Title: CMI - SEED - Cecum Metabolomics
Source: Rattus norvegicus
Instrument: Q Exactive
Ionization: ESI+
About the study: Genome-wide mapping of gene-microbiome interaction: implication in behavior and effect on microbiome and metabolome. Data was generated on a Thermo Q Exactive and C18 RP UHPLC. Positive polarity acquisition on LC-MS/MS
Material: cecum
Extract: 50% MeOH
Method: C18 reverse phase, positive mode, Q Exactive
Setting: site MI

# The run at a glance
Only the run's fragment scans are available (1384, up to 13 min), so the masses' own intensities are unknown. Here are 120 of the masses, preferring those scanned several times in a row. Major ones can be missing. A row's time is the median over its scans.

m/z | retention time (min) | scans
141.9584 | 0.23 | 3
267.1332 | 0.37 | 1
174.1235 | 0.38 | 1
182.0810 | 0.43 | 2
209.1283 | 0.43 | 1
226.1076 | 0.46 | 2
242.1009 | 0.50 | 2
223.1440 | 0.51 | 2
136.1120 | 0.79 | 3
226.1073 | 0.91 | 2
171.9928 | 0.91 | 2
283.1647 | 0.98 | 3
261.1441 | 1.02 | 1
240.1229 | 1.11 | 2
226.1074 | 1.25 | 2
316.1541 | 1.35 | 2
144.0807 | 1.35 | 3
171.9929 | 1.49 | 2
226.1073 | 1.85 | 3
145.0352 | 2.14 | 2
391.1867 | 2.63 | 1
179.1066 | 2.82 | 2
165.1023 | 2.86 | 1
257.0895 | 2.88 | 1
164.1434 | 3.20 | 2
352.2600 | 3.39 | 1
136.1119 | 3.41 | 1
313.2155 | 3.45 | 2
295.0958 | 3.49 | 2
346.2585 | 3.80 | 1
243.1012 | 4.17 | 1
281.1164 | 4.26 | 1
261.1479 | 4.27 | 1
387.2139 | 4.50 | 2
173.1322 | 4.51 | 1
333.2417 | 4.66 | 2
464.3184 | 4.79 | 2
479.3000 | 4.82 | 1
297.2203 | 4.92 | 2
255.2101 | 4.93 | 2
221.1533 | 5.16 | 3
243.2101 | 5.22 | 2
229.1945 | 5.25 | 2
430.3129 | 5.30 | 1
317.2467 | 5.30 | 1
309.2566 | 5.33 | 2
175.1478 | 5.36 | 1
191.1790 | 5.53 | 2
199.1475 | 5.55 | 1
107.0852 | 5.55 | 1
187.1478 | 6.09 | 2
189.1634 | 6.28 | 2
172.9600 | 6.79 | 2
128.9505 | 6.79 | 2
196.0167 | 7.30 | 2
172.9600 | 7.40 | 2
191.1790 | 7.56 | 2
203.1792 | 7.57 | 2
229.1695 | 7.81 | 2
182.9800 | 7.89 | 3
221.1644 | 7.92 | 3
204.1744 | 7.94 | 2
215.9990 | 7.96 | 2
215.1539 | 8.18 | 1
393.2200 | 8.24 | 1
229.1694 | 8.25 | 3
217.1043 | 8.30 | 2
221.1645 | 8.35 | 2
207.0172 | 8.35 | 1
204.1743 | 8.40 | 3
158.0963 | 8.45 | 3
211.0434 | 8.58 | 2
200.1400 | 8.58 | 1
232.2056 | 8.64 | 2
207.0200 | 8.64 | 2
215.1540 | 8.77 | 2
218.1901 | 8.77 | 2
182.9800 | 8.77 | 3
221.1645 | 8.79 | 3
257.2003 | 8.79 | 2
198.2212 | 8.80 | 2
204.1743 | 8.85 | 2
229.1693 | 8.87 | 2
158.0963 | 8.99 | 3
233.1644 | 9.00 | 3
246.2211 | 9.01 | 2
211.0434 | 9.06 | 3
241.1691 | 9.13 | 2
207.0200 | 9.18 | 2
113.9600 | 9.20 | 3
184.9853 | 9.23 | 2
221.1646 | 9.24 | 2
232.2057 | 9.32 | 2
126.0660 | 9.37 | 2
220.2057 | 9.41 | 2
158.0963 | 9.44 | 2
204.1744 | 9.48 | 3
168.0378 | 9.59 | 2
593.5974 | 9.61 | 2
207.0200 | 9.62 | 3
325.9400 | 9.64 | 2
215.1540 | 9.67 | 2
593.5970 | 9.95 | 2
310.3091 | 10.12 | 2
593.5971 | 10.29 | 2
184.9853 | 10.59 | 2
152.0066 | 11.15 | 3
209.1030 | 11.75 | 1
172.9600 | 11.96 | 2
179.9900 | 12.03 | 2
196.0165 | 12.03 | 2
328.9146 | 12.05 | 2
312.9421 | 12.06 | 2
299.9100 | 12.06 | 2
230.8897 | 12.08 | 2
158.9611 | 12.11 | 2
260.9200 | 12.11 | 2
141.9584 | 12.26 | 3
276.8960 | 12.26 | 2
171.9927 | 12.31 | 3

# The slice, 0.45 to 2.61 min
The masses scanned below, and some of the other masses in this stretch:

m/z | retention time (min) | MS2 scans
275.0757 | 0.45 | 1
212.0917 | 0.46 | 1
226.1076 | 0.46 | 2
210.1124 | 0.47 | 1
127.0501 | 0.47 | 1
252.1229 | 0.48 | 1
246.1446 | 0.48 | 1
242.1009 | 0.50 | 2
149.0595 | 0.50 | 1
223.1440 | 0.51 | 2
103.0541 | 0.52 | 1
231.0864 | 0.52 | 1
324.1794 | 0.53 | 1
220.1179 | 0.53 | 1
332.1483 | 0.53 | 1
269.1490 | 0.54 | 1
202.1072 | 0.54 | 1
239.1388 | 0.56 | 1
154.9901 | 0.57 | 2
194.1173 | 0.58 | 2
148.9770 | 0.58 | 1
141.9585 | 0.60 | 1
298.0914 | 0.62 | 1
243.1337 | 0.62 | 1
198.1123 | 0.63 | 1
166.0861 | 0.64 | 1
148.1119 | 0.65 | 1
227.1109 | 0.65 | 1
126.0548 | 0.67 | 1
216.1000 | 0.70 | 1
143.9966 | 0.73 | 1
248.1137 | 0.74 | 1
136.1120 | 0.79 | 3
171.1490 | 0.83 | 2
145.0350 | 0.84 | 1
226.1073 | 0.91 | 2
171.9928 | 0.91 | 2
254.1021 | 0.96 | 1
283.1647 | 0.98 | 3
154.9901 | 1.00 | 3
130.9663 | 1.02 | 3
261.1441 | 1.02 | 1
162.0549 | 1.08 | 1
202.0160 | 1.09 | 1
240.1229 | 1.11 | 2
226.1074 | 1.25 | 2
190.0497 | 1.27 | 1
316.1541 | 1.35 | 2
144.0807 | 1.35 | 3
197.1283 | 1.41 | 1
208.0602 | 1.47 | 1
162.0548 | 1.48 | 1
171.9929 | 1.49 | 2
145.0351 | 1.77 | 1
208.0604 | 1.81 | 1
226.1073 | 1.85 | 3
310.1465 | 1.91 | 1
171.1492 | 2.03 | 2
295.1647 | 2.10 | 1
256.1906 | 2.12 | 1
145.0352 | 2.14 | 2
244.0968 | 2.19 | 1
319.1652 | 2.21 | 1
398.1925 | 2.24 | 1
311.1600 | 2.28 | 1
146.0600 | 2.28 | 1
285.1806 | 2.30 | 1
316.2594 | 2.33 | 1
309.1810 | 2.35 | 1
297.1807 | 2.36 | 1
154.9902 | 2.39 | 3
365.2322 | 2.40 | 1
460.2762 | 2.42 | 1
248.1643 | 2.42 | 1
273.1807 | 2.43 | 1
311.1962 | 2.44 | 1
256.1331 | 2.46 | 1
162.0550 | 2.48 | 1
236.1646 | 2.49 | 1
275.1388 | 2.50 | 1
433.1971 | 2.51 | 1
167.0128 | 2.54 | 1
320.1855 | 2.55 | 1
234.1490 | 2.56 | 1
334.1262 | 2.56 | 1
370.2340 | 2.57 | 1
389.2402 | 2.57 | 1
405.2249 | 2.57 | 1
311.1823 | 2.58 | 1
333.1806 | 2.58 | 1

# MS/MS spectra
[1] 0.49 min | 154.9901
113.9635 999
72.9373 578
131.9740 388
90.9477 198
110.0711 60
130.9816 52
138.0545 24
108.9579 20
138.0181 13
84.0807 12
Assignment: Reads as inorganic or metal-containing ion.

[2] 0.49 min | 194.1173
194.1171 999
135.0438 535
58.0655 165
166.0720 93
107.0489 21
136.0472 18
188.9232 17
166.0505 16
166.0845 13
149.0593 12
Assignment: [M]+ of C11H16NO2; best candidate, uncertain: (4-carboxyphenyl)methyl-trimethylazanium, C[N+](C)(C)Cc1ccc(C(=O)O)cc1.
Assigned peaks:
  m/z 194.1171 precursor
  m/z 135.0438 C8H7O2+
  m/z 58.0655 C3H8N+
Structure candidates for C11H16NO2 [M]+, most likely first:
  (4-carboxyphenyl)methyl-trimethylazanium, C[N+](C)(C)Cc1ccc(C(=O)O)cc1 0.56
  (3-carboxyphenyl)methyl-trimethylazanium, C[N+](C)(C)Cc1cccc(C(=O)O)c1 0.06
  other 0.38

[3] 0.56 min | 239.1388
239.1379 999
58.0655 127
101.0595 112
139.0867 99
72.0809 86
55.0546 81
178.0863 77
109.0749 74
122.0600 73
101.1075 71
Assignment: Ion C12H19N2O3+, likely [M+H]+ of C12H18N2O3; structure open.
Assigned peaks:
  m/z 239.1379 precursor
  m/z 178.0863 C10H12NO2+
  m/z 139.0867 C7H11N2O+
  m/z 122.0600 C7H8NO+
  m/z 109.0749 C6H9N2+
  m/z 101.1075 C5H13N2+
  m/z 101.0595 C5H9O2+
  m/z 72.0809 C4H10N+
  m/z 58.0655 C3H8N+
  m/z 55.0546 C4H7+

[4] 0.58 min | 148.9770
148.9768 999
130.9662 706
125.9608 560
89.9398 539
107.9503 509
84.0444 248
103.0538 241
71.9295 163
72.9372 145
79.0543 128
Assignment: Probably not a sample metabolite as such: iron adduct ion, FeC2H7NO3+.

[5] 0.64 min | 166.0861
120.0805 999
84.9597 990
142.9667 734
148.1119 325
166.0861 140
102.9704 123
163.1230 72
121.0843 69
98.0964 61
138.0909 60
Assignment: [M+H]+ of C9H11NO2, probably Phenylalanine, NC(Cc1ccccc1)C(=O)O. Much of the strong signal is not assigned to this ion.

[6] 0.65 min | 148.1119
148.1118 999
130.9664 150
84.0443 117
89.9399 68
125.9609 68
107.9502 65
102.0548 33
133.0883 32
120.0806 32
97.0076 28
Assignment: Tentative composition C10H14N+. This ion alone may not settle the call.

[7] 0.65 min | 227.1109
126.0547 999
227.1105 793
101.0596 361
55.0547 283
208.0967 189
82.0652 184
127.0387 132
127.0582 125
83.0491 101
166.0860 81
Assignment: Ion C11H16NO4+, likely [M+H]+ of C11H15NO4; structure open. The selected precursor is its M+1 isotope peak.

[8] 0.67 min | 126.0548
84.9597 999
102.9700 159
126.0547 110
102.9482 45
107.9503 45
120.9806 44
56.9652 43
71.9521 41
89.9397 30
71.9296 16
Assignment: Composition C6H8NO2+; not identified further. A better scan would help confirm this. Much of the strong signal is not assigned to this ion.

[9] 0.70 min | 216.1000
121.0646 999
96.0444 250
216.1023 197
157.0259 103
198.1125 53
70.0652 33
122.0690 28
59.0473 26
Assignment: Ion C13H14NO2+, likely [M+H]+ of C13H13NO2; structure open.
Assigned peaks:
  m/z 216.1023 precursor
  m/z 121.0646 C8H9O+
  m/z 96.0444 C5H6NO+

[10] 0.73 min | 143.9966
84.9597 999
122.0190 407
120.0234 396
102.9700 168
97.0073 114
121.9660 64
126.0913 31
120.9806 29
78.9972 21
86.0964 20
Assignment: Reads as inorganic or metal-containing ion. A better scan would help confirm this.

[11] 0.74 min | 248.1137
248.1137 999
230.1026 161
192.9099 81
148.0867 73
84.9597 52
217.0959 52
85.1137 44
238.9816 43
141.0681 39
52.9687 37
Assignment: Tentative composition C11H14N5O2+. A better scan would help confirm this.

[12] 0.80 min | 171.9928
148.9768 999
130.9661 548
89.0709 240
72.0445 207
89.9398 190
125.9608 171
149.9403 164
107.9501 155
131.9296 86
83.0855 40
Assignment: Reads as inorganic or metal-containing ion.

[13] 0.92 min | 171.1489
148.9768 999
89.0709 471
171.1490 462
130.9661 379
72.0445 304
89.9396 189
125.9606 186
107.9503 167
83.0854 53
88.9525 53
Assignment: Tentative composition C9H19N2O+. Much of the strong signal is not assigned to this ion.

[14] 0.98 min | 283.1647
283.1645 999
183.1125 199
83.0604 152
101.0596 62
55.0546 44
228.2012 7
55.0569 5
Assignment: Tentative composition C14H23N2O4+.
Assigned peaks:
  m/z 283.1645 precursor
  m/z 183.1125 C9H15N2O2+
  m/z 101.0596 C5H9O2+
  m/z 83.0604 C4H7N2+
  m/z 55.0546 C4H7+
Structure candidates for C14H23N2O4 [M]+, most likely first:
  Cc1n(CCCCC(=O)O)cc[n+]1CCCCC(=O)O (in silico) 0.16
  other 0.84

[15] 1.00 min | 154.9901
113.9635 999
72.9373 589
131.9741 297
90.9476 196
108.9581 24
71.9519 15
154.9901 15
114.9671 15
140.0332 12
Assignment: Reads as inorganic or metal-containing ion.

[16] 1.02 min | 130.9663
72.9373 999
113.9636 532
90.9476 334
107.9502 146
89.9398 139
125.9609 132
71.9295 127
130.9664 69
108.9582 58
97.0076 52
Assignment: Reads as inorganic or metal-containing ion.

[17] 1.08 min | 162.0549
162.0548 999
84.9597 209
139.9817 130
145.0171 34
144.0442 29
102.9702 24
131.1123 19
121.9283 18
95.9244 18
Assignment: Composition C9H8NO2+; not identified further.

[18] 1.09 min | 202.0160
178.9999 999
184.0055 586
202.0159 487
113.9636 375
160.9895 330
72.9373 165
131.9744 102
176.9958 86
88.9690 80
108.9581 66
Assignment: Probably not a sample metabolite as such: iron adduct ion, FeC6H12NO3+.

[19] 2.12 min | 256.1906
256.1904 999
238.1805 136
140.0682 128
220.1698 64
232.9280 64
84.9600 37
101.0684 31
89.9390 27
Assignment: Tentative composition C14H26NO3+.

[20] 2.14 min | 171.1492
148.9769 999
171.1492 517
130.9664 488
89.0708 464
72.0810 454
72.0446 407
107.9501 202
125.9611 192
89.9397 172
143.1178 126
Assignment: Tentative composition C9H19N2O+. Much of the strong signal is not assigned to this ion.

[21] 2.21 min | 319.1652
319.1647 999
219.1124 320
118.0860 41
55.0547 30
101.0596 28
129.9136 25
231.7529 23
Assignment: Tentative composition C17H23N2O4+. A better scan would help confirm this.
Assigned peaks:
  m/z 319.1647 precursor
  m/z 219.1124 C12H15N2O2+
  m/z 118.0860 C5H12NO2+
  m/z 101.0596 C5H9O2+
  m/z 55.0547 C4H7+

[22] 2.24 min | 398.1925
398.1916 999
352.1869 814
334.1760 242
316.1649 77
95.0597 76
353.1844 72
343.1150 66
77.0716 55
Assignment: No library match. Ranked ion formulas (unconfirmed): C19H24N7O3+ 0.40; C18H28N3O7+ 0.13. Mass differences fit CH2O2 to 352.1869, CH2O2 + H2O to 334.1760. Low-mass fragments fit 95.0597 C5H7N2+.

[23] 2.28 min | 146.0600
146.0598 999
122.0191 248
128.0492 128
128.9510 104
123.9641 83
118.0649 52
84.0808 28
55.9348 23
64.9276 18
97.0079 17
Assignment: Composition C9H8NO+; not identified further.

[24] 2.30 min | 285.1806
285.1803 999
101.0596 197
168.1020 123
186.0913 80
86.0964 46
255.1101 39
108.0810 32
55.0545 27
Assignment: Ion C14H25N2O4+, likely [M+H]+ of C14H24N2O4; structure open. A better scan would help confirm this.
Assigned peaks:
  m/z 285.1803 precursor
  m/z 186.0913 C12H12NO+
  m/z 168.1020 C9H14NO2+
  m/z 108.0810 C7H10N+
  m/z 101.0596 C5H9O2+
  m/z 86.0964 C5H12N+
  m/z 55.0545 C4H7+

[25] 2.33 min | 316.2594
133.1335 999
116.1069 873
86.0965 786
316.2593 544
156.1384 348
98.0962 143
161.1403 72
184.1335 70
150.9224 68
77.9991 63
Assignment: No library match. Ranked ion formulas (unconfirmed): C16H34N3O3+ 0.43. Low-mass fragments fit 156.1384 C9H18NO+, 133.1335 C6H17N2O+, 116.1069 C6H14NO+, 98.0962 C6H12N+, 86.0965 C5H12N+.

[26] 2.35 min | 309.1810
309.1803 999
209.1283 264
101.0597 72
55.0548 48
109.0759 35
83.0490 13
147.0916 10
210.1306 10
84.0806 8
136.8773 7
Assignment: Tentative composition C16H25N2O4+.
Assigned peaks:
  m/z 309.1803 precursor
  m/z 209.1283 C11H17N2O2+
  m/z 109.0759 C6H9N2+
  m/z 101.0597 C5H9O2+
  m/z 83.0490 C5H7O+
  m/z 55.0548 C4H7+

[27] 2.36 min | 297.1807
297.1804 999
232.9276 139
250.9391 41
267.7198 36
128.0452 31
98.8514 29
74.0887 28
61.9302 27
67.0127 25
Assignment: Reads as inorganic or metal-containing ion. A better scan would help confirm this.

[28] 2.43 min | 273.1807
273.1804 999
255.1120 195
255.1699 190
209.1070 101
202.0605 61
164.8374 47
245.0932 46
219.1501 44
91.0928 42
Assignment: Tentative composition C13H25N2O4+. A better scan would help confirm this.

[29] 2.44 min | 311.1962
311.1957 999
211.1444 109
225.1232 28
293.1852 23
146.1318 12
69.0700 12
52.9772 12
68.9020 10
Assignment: Ion C16H27N2O4+, likely [M+H]+ of C16H26N2O4; structure open. A better scan would help confirm this.
Assigned peaks:
  m/z 311.1957 precursor
  m/z 293.1852 C16H25N2O3+
  m/z 225.1232 C11H17N2O3+
  m/z 211.1444 C11H19N2O2+
  m/z 69.0700 C5H9+

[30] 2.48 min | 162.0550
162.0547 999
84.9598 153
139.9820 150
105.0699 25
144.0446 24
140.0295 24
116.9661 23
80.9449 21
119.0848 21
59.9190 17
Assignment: Tentative composition C9H8NO2+. A better scan would help confirm this.

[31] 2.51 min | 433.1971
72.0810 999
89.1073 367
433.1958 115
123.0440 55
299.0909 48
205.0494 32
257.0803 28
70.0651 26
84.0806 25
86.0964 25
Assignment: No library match. No formula scored well. Low-mass fragments fit 123.0440 C7H7O2+, 89.1073 C4H13N2+, 72.0810 C4H10N+.

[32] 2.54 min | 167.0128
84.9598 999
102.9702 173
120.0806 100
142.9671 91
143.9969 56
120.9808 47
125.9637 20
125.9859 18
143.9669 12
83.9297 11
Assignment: Probably not a sample metabolite as such: calcium adduct ion, CaC5H7N2O2+.

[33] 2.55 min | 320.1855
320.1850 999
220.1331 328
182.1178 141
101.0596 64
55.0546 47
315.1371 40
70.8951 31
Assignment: Ion C18H26NO4+, likely [M+H]+ of C18H25NO4; structure open. A better scan would help confirm this.
Assigned peaks:
  m/z 320.1850 precursor
  m/z 220.1331 C13H18NO2+
  m/z 182.1178 C10H16NO2+
  m/z 101.0596 C5H9O2+
  m/z 55.0546 C4H7+

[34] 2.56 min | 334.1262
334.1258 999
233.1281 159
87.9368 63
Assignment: Tentative composition C15H21NNaO6+. A better scan would help confirm this.

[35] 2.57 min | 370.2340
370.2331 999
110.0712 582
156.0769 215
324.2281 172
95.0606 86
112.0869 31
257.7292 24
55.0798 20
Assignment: Tentative composition C18H32N3O5+. Likely class: Carboxylic acids and derivatives.
Assigned peaks:
  m/z 370.2331 precursor
  m/z 324.2281 C17H30N3O3+
  m/z 156.0769 C6H10N3O2+
  m/z 112.0869 C5H10N3+
  m/z 110.0712 C5H8N3+
  m/z 95.0606 C5H7N2+

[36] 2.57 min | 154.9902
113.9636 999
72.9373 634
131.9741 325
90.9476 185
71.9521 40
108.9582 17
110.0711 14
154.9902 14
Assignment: Reads as inorganic or metal-containing ion.

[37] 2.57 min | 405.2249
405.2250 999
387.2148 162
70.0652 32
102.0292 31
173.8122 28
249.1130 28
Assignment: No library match. Ranked ion formulas (unconfirmed): C22H30N4NaO2+ 0.10. Mass differences fit H2O to 387.2148. Low-mass fragments fit 70.0652 C4H8N+.

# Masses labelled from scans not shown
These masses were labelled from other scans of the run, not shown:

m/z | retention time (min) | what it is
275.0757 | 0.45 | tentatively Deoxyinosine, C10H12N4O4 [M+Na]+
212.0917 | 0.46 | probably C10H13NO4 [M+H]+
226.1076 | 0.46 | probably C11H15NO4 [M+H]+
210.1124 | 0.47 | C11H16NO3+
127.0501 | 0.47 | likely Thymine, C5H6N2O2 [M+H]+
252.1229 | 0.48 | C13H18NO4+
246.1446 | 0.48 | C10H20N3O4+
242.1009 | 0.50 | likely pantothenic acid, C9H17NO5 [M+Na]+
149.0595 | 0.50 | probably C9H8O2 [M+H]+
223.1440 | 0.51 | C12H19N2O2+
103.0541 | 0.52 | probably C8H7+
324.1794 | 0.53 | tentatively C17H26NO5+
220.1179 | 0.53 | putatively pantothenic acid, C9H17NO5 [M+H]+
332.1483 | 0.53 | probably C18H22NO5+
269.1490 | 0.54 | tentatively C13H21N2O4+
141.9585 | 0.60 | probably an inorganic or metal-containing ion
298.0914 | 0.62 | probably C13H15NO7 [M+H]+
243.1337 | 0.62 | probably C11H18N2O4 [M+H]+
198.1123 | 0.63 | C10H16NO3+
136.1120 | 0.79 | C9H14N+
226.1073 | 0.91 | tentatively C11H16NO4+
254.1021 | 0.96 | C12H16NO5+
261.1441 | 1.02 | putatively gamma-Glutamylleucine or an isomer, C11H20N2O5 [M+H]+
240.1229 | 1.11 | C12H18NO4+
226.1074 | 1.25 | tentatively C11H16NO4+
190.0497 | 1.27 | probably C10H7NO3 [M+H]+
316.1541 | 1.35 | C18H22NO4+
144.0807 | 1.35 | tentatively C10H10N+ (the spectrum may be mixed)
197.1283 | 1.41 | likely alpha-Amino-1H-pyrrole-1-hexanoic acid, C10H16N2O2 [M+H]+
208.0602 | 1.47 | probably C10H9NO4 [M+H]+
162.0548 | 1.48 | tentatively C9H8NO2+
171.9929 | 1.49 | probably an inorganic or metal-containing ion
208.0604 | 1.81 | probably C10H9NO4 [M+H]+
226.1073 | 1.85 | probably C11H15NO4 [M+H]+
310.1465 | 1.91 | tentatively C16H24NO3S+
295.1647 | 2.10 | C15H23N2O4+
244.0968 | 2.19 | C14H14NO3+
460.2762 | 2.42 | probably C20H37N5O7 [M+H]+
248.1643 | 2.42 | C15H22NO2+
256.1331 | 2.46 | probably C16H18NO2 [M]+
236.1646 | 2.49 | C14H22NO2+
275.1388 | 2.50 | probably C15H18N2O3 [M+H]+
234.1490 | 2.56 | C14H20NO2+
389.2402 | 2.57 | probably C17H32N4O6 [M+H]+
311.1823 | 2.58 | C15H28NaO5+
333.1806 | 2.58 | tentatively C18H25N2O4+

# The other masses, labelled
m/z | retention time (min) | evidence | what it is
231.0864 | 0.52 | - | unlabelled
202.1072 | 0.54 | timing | probably [M+H-H2O]+ of the molecule that gives 220.1179 (putatively pantothenic acid)
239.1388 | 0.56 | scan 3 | probably C12H18N2O3 [M+H]+
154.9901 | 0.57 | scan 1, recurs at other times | probably an inorganic or metal-containing ion (perhaps background, or a peak's tail)
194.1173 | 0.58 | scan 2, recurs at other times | tentatively (4-carboxyphenyl)methyl-trimethylazanium, C11H16NO2 [M]+, usually a lab contaminant (perhaps background, or a peak's tail)
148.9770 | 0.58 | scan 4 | probably an iron adduct ion
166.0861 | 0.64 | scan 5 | likely Phenylalanine, C9H11NO2 [M+H]+ (the spectrum may be mixed)
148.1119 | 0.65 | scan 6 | tentatively C10H14N+
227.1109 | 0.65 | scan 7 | perhaps an isotope peak of C11H16NO4+
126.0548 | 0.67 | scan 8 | probably C6H8NO2+ (the spectrum may be mixed)
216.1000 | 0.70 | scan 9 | probably C13H13NO2 [M+H]+
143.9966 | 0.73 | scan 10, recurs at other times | probably an inorganic or metal-containing ion (perhaps background, or a peak's tail)
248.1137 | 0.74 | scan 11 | tentatively C11H14N5O2+
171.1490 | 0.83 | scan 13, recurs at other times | tentatively C9H19N2O+ (the spectrum may be mixed) (perhaps background, or a peak's tail)
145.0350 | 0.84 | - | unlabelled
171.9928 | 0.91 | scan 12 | probably an inorganic or metal-containing ion
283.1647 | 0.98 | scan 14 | tentatively C14H23N2O4+
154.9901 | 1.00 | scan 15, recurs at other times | probably an inorganic or metal-containing ion (perhaps background, or a peak's tail)
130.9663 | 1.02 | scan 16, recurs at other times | probably an inorganic or metal-containing ion (perhaps background, or a peak's tail)
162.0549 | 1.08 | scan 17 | probably C9H8NO2+
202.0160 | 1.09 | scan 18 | probably an iron adduct ion
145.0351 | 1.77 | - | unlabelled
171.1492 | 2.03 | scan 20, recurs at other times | tentatively C9H19N2O+ (the spectrum may be mixed) (perhaps background, or a peak's tail)
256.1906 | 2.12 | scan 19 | tentatively C14H26NO3+
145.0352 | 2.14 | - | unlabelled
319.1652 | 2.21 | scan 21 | tentatively C17H23N2O4+
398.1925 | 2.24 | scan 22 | unlabelled
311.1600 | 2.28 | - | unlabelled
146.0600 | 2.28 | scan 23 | probably C9H8NO+
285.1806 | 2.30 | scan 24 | probably C14H24N2O4 [M+H]+
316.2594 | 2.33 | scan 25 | unlabelled
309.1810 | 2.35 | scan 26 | tentatively C16H25N2O4+
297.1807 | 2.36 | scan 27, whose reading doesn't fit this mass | unlabelled
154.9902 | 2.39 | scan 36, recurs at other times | probably an inorganic or metal-containing ion (perhaps background, or a peak's tail)
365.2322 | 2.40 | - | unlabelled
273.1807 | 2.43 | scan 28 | tentatively C13H25N2O4+
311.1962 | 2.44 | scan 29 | probably C16H26N2O4 [M+H]+
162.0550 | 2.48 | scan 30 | tentatively C9H8NO2+
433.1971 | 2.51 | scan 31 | unlabelled
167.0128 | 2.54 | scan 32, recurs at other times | probably a calcium adduct ion (perhaps background, or a peak's tail)
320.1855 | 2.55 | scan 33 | probably C18H25NO4 [M+H]+
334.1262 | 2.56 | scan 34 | tentatively C15H21NNaO6+
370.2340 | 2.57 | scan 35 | tentatively C18H32N3O5+
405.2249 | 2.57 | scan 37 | unlabelled

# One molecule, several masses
- At 0.53 min, 2 masses probably come from one molecule, putatively pantothenic acid (C9H17NO5): 220.1179 [M+H]+ and 202.1072 [M+H-H2O]+.